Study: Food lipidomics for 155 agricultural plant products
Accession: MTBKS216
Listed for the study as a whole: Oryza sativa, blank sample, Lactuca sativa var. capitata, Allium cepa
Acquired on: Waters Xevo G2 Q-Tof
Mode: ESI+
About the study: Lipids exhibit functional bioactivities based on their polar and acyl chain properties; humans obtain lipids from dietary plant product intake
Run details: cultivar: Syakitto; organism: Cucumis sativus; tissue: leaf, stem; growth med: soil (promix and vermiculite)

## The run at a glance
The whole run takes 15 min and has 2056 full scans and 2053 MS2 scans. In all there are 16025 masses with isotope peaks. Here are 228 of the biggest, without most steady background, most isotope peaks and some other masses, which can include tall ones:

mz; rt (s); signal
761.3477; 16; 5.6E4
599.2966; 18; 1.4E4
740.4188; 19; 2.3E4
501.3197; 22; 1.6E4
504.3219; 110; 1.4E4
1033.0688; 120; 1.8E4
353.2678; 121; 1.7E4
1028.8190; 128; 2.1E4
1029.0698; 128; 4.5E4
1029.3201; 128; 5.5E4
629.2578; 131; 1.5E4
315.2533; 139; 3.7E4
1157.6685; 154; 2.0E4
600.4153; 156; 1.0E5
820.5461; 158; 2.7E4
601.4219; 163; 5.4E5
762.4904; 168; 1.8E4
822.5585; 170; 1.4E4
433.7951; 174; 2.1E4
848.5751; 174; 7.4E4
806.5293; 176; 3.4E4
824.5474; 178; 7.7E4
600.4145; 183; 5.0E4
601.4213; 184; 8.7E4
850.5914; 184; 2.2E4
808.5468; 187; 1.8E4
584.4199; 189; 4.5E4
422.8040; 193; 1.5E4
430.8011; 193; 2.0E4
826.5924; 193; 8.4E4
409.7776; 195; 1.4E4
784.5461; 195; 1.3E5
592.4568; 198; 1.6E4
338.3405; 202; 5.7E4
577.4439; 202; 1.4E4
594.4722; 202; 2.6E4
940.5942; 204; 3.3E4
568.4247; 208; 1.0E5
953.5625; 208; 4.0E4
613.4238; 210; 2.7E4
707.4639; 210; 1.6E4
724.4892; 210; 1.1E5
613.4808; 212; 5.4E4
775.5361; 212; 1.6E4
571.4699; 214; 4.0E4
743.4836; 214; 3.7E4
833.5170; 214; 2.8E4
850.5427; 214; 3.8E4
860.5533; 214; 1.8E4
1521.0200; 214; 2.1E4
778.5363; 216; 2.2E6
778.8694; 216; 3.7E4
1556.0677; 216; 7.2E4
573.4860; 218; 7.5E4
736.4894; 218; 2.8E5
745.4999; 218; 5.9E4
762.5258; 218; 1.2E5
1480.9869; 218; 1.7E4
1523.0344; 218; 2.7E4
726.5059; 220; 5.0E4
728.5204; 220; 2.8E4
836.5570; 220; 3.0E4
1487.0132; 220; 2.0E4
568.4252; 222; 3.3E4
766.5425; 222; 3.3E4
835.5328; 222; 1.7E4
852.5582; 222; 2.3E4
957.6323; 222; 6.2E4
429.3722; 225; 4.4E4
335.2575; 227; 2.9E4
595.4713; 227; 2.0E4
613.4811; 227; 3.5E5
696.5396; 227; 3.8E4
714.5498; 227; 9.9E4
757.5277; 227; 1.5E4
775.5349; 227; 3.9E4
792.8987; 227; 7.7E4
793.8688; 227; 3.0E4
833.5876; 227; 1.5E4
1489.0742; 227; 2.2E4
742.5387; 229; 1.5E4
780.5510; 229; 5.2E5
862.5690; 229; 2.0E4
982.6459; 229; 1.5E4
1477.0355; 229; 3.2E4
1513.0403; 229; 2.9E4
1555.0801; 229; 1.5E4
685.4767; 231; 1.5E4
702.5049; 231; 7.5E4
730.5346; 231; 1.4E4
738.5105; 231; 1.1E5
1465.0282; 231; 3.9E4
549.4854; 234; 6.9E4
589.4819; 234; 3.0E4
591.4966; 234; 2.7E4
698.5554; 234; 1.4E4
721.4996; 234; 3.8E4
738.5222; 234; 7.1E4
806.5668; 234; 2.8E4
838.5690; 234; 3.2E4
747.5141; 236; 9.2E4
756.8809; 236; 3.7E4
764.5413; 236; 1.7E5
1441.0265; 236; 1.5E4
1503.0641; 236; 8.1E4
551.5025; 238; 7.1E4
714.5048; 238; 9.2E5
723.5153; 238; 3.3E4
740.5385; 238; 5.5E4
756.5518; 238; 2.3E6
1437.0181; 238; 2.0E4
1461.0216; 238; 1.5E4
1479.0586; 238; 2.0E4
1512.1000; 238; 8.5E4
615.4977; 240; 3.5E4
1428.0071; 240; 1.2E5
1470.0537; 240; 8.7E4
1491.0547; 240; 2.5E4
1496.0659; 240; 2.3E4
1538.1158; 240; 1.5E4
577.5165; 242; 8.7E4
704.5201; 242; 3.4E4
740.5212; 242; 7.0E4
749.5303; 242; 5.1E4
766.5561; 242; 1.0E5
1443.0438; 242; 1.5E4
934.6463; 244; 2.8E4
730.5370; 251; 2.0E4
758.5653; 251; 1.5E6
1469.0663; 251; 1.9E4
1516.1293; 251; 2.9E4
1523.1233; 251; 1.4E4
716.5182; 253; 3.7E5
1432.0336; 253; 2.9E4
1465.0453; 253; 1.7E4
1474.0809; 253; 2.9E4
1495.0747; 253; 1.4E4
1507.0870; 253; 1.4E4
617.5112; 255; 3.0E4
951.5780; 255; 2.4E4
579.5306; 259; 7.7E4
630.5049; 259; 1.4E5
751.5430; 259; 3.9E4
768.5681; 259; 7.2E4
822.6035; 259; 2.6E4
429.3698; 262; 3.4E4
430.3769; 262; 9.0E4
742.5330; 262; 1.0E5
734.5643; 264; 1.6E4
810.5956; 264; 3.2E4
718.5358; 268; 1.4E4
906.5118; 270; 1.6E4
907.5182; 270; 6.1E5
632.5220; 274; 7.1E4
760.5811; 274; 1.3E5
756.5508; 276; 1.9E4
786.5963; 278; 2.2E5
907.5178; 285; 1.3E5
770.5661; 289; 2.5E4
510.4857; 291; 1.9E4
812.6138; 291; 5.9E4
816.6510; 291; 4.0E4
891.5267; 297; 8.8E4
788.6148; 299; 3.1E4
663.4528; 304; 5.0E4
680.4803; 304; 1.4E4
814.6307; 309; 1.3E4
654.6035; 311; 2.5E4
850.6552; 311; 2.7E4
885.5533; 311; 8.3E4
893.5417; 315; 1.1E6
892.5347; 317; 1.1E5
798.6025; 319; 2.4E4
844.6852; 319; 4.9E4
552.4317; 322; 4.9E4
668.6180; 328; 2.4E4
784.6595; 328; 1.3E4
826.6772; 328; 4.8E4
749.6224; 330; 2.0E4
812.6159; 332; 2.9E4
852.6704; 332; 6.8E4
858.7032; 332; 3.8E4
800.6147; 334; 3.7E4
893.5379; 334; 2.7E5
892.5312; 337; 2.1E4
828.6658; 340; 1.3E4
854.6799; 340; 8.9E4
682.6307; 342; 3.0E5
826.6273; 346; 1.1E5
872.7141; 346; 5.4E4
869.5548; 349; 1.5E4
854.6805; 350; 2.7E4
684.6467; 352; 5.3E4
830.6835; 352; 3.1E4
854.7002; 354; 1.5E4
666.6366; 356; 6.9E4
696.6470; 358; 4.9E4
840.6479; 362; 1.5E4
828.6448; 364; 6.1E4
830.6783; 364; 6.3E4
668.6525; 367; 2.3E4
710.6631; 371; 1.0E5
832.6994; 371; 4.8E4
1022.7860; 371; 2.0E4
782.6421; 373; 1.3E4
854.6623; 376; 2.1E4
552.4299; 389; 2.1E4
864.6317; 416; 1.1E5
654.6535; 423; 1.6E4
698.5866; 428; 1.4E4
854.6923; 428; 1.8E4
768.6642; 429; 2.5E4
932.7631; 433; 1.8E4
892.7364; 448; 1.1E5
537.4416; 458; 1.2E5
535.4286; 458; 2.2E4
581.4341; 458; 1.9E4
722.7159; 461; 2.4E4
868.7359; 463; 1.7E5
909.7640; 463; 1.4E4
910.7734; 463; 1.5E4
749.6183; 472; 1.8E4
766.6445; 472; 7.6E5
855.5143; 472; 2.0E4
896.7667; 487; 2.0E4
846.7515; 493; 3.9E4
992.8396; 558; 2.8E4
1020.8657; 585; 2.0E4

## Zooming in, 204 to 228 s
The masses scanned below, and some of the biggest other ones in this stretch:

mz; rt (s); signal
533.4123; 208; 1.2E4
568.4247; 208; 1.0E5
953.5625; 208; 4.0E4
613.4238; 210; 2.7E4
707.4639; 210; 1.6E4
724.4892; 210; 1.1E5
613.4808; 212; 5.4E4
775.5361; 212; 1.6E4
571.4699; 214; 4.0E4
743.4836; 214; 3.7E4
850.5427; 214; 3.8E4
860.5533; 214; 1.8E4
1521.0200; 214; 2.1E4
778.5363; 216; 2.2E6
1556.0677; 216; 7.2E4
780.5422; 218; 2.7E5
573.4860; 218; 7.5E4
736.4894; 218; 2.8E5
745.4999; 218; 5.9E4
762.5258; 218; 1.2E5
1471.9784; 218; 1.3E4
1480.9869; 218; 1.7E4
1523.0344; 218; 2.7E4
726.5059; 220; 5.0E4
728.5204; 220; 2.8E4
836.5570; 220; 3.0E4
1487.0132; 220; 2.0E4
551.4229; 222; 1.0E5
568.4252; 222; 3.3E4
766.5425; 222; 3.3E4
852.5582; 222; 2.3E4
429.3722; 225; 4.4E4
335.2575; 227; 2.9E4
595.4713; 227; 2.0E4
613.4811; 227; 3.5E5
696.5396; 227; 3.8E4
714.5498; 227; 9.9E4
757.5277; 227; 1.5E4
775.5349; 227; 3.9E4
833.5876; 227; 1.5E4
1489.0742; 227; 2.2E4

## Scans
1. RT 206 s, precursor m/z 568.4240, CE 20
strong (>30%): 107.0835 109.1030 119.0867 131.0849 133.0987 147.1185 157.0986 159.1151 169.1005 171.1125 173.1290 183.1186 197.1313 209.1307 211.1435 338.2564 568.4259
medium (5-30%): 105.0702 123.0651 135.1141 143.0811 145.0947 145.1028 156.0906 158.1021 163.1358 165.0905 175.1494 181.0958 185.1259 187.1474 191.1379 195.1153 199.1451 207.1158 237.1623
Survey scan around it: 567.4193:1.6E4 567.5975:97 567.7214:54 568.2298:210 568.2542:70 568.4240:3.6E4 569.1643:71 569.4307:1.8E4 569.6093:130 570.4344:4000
Tentative composition C40H55O2+. What was isolated is the M+1 isotope of that ion. Confidence 0.86.

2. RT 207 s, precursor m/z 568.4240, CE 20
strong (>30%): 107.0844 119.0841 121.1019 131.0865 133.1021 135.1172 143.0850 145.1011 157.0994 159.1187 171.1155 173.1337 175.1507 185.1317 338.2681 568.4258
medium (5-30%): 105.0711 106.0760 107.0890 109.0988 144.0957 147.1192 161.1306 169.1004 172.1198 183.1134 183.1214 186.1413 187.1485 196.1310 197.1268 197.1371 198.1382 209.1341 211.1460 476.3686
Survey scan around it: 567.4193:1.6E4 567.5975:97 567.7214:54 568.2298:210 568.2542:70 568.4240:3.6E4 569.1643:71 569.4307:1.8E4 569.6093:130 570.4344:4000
Tentative composition C40H55O2+. What was isolated is the M+1 isotope of that ion. Confidence 0.87.

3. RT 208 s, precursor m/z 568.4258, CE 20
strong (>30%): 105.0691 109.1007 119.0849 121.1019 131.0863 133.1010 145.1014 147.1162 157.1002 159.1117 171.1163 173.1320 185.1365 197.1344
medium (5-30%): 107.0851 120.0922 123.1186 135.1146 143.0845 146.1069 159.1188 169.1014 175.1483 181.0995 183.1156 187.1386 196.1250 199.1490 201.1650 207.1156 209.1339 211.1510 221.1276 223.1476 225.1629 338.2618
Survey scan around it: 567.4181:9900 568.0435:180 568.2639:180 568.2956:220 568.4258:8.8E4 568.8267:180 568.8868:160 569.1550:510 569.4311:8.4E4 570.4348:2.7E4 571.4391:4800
Tentative composition C40H55O2+. What was isolated is the M+1 isotope of that ion. Confidence 0.80.

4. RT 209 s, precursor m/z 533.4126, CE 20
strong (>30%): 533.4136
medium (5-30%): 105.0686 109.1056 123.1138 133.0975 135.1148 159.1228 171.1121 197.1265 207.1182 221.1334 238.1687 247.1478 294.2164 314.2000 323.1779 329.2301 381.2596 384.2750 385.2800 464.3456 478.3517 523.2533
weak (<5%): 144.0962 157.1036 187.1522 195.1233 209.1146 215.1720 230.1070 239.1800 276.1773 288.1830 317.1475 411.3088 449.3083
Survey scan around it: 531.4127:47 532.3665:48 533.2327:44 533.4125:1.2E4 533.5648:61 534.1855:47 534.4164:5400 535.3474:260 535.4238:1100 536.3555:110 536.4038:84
Tentative composition C40H53+. Another ion of the same compound would help confirm this.

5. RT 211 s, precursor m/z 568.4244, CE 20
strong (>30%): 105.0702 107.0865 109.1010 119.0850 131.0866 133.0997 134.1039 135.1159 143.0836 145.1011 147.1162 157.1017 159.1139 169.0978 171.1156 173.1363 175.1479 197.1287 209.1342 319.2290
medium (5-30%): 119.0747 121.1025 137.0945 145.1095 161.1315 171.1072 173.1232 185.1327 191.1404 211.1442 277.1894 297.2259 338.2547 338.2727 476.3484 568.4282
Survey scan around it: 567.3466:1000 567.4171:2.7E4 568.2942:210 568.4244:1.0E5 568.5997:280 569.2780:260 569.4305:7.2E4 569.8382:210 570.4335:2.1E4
Fragments with one fitting formula: 157.1017 C12H13+, 121.1025 C9H13+, 107.0865 C8H11+. No formula scored well. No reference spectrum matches.

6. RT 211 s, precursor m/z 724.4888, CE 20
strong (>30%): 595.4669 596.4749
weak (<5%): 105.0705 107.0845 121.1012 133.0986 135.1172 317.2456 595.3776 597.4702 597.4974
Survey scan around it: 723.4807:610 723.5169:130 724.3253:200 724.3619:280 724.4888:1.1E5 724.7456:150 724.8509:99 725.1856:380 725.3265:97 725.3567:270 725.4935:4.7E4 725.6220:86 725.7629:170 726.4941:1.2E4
Composition C40H71NO8P+; not identified further.

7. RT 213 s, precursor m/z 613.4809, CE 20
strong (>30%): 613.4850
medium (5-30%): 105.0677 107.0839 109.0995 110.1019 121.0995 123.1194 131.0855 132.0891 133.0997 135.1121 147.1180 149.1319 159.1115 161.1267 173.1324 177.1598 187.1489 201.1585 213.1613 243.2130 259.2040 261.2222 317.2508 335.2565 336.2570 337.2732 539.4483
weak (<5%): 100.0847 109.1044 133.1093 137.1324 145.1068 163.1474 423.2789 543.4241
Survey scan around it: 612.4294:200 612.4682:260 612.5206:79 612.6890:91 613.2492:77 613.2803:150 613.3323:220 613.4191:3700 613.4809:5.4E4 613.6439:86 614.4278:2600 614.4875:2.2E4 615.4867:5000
Likely formula C39H64O5 ([M+H]+, ion C39H65O5+). Confidence 0.76. Class: Glycerolipids.
Fragment ions: 107.0839 = C8H11+; 109.0995 = C8H13+; 121.0995 = C9H13+; 131.0855 = C10H11+; 133.0997 = C10H13+; 137.1324 = C10H17+; 147.1180 = C11H15+; 149.1319 = C11H17+; 163.1474 = C12H19+; 173.1324 = C13H17+; 187.1489 = C14H19+; 243.2130 = C18H27+; 259.2040 = C18H27O+; 261.2222 = C18H29O+; 317.2508 = C21H33O2+; 335.2565 = C21H35O3+; 337.2732 = C21H37O3+; 539.4483 = C36H59O3+ (loss of C3H6O2); 543.4241 = C38H55O2+; 613.4850 = C39H65O5+ precursor

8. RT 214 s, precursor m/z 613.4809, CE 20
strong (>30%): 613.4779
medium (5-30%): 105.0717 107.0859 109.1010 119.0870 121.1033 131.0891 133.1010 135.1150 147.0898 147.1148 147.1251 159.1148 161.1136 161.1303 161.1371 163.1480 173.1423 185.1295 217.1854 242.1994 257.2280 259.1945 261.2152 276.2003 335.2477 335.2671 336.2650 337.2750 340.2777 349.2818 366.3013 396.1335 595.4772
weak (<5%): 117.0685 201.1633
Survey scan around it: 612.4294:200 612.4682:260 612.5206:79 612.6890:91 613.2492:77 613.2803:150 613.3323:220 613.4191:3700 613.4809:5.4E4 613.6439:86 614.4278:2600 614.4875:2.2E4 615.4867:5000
Tentative composition C39H65O5+. A better scan would help confirm this.

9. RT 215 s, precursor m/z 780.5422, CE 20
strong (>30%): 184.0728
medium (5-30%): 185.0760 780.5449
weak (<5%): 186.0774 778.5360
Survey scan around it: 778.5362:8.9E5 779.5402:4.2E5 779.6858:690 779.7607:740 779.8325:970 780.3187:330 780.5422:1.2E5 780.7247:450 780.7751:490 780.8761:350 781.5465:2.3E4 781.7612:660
Probably PC 36:6, C44H76NO8P, as [M+H]+. What was isolated is the M+2 isotope of that ion. Confidence 0.75.

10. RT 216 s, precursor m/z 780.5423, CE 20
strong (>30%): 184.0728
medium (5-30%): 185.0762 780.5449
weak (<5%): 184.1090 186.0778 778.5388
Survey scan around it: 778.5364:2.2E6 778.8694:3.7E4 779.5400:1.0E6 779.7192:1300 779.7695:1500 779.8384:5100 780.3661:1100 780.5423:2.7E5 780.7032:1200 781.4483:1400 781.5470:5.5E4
Probably PC 36:6, C44H76NO8P, as [M+H]+. What was isolated is the M+2 isotope of that ion. Confidence 0.75.

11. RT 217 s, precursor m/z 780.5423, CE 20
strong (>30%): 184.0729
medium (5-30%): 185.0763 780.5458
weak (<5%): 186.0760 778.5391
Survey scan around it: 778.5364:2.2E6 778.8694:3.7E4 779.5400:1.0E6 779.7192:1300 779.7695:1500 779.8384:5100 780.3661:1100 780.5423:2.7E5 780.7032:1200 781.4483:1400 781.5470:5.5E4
Probably PC 36:6, C44H76NO8P, as [M+H]+. What was isolated is the M+2 isotope of that ion. Confidence 0.82.

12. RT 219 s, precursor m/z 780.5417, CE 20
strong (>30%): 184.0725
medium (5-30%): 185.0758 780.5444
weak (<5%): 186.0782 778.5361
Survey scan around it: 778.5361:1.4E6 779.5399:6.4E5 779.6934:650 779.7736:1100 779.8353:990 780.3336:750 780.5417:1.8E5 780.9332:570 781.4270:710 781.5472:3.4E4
Probably PC 36:6, C44H76NO8P, as [M+H]+. What was isolated is the M+2 isotope of that ion. Confidence 0.82.

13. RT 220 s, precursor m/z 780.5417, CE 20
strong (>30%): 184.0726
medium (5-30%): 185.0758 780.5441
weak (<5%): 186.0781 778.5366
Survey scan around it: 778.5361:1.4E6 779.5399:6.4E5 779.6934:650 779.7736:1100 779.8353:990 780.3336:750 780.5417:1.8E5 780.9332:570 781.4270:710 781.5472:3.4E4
Probably PC 36:6, C44H76NO8P, as [M+H]+. What was isolated is the M+2 isotope of that ion. Confidence 0.75.

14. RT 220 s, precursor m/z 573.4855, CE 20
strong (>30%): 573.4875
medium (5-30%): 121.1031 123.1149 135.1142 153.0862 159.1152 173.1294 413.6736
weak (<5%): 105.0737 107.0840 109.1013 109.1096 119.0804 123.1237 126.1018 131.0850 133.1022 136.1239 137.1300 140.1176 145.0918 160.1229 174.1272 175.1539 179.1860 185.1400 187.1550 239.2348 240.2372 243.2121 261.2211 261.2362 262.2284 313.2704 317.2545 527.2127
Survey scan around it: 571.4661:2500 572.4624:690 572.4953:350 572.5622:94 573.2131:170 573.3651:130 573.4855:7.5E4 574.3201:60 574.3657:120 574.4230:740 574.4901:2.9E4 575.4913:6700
Tentative composition C37H65O4+. A better scan would help confirm this.

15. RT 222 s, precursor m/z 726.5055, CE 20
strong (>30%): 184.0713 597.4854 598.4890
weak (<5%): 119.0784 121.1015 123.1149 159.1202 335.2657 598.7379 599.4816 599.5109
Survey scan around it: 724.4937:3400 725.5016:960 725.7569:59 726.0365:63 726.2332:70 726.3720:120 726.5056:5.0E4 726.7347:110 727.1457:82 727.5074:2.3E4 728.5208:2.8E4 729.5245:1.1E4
Composition C40H73NO8P+; not identified further.

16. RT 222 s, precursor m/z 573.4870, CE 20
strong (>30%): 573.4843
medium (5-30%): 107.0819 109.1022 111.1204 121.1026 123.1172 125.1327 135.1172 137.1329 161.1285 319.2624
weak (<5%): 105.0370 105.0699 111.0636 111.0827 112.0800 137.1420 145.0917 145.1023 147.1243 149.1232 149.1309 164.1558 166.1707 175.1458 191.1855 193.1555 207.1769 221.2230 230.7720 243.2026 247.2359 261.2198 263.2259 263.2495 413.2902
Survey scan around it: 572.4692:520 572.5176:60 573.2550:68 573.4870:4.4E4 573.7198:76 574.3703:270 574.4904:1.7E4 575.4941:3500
Tentative composition C37H65O4+. A better scan would help confirm this. Confidence 0.77.
Fragment ions: 105.0699 = C8H9+; 109.1022 = C8H13+; 121.1026 = C9H13+; 123.1172 = C9H15+; 125.1327 = C9H17+; 135.1172 = C10H15+; 137.1329 = C10H17+; 145.1023 = C11H13+; 149.1309 = C11H17+; 261.2198 = C18H29O+; 319.2624 = C21H35O2+; 573.4843 = C37H65O4+ precursor

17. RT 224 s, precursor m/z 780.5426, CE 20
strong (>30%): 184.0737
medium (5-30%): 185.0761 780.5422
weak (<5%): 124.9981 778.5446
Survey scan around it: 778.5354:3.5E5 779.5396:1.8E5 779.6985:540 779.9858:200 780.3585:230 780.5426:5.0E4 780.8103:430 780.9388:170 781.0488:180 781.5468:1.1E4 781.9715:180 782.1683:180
Probably PC 36:6, C44H76NO8P, as [M+H]+. What was isolated is the M+2 isotope of that ion. Confidence 0.75.

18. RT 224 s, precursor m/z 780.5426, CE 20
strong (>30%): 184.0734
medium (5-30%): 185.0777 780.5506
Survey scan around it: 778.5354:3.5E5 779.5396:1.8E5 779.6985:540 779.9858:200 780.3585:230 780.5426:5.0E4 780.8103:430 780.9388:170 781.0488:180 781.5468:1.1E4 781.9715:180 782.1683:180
Probably PC 36:6, C44H76NO8P, as [M+H]+. What was isolated is the M+2 isotope of that ion. Confidence 0.75.

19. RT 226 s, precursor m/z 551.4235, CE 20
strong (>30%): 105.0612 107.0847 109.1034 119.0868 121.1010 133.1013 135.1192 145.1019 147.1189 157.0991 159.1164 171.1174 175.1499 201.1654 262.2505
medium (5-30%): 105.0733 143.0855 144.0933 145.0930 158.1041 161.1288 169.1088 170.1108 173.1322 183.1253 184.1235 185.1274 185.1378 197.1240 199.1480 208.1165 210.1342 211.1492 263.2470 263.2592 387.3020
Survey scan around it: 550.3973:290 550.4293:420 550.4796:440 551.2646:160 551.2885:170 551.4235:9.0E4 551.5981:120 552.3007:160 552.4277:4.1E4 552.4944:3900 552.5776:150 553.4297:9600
Tentative composition C40H55O+. Confidence 0.89. Class: Prenol lipids.
Fragment ions: 107.0847 = C8H11+; 119.0868 = C9H11+; 121.1010 = C9H13+; 133.1013 = C10H13+; 143.0855 = C11H11+; 145.1019 = C11H13+; 159.1164 = C12H15+; 171.1174 = C13H15+; 173.1322 = C13H17+; 175.1499 = C13H19+; 199.1480 = C15H19+; 201.1654 = C15H21+; 211.1492 = C16H19+; 387.3020 = C29H39+

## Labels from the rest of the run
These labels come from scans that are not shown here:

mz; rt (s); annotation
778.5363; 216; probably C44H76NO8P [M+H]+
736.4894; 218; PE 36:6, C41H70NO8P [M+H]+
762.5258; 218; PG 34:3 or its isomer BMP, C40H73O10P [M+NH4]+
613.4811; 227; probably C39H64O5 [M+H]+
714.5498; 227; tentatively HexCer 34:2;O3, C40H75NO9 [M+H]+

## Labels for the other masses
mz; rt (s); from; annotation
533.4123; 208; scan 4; tentatively C40H53+
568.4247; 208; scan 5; unassigned
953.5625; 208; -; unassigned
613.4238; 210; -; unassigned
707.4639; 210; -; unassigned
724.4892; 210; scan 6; probably C40H71NO8P+
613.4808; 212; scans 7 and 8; probably C39H64O5 [M+H]+
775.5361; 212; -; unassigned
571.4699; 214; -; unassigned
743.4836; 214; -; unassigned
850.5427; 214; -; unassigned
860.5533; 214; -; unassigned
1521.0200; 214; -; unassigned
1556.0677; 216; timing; probably [2M+H]+ of the molecule that gives 778.5363 (C44H76NO8P)
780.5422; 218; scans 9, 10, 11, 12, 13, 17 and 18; perhaps an isotope peak of C44H77NO8P+
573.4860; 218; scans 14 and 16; tentatively C37H65O4+
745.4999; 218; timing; probably [M+H]+ of the molecule that gives 762.5258 (PG 34:3 or its isomer BMP)
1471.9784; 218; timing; probably [2M+H]+ of the molecule that gives 736.4894 (PE 36:6)
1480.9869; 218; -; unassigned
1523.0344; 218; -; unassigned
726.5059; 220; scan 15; probably C40H73NO8P+
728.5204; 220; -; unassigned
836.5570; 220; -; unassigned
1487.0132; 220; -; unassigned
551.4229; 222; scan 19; tentatively C40H55O+
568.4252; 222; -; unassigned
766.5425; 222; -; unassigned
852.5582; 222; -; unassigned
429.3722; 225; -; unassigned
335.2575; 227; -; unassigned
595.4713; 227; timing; probably [M+H-H2O]+ of the molecule that gives 613.4811 (C39H64O5)
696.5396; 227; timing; probably [M+H-H2O]+ of the molecule that gives 714.5498 (tentatively HexCer 34:2;O3)
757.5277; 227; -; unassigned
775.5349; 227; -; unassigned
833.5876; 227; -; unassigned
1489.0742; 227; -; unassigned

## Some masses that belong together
- At 216 s, 2 masses probably come from one molecule, C44H76NO8P: 778.5363 [M+H]+ and 1556.0677 [2M+H]+.
- At 218 s, 2 masses probably come from one molecule, PE 36:6 (C41H70NO8P): 736.4894 [M+H]+ and 1471.9784 [2M+H]+.
- At 218 s, 2 masses probably come from one molecule, PG 34:3 or its isomer BMP (C40H73O10P): 762.5258 [M+NH4]+ and 745.4999 [M+H]+.
- At 227 s, 2 masses probably come from one molecule, tentatively HexCer 34:2;O3 (C40H75NO9): 714.5498 [M+H]+ and 696.5396 [M+H-H2O]+.
- At 227 s, 2 masses probably come from one molecule, C39H64O5: 613.4811 [M+H]+ and 595.4713 [M+H-H2O]+.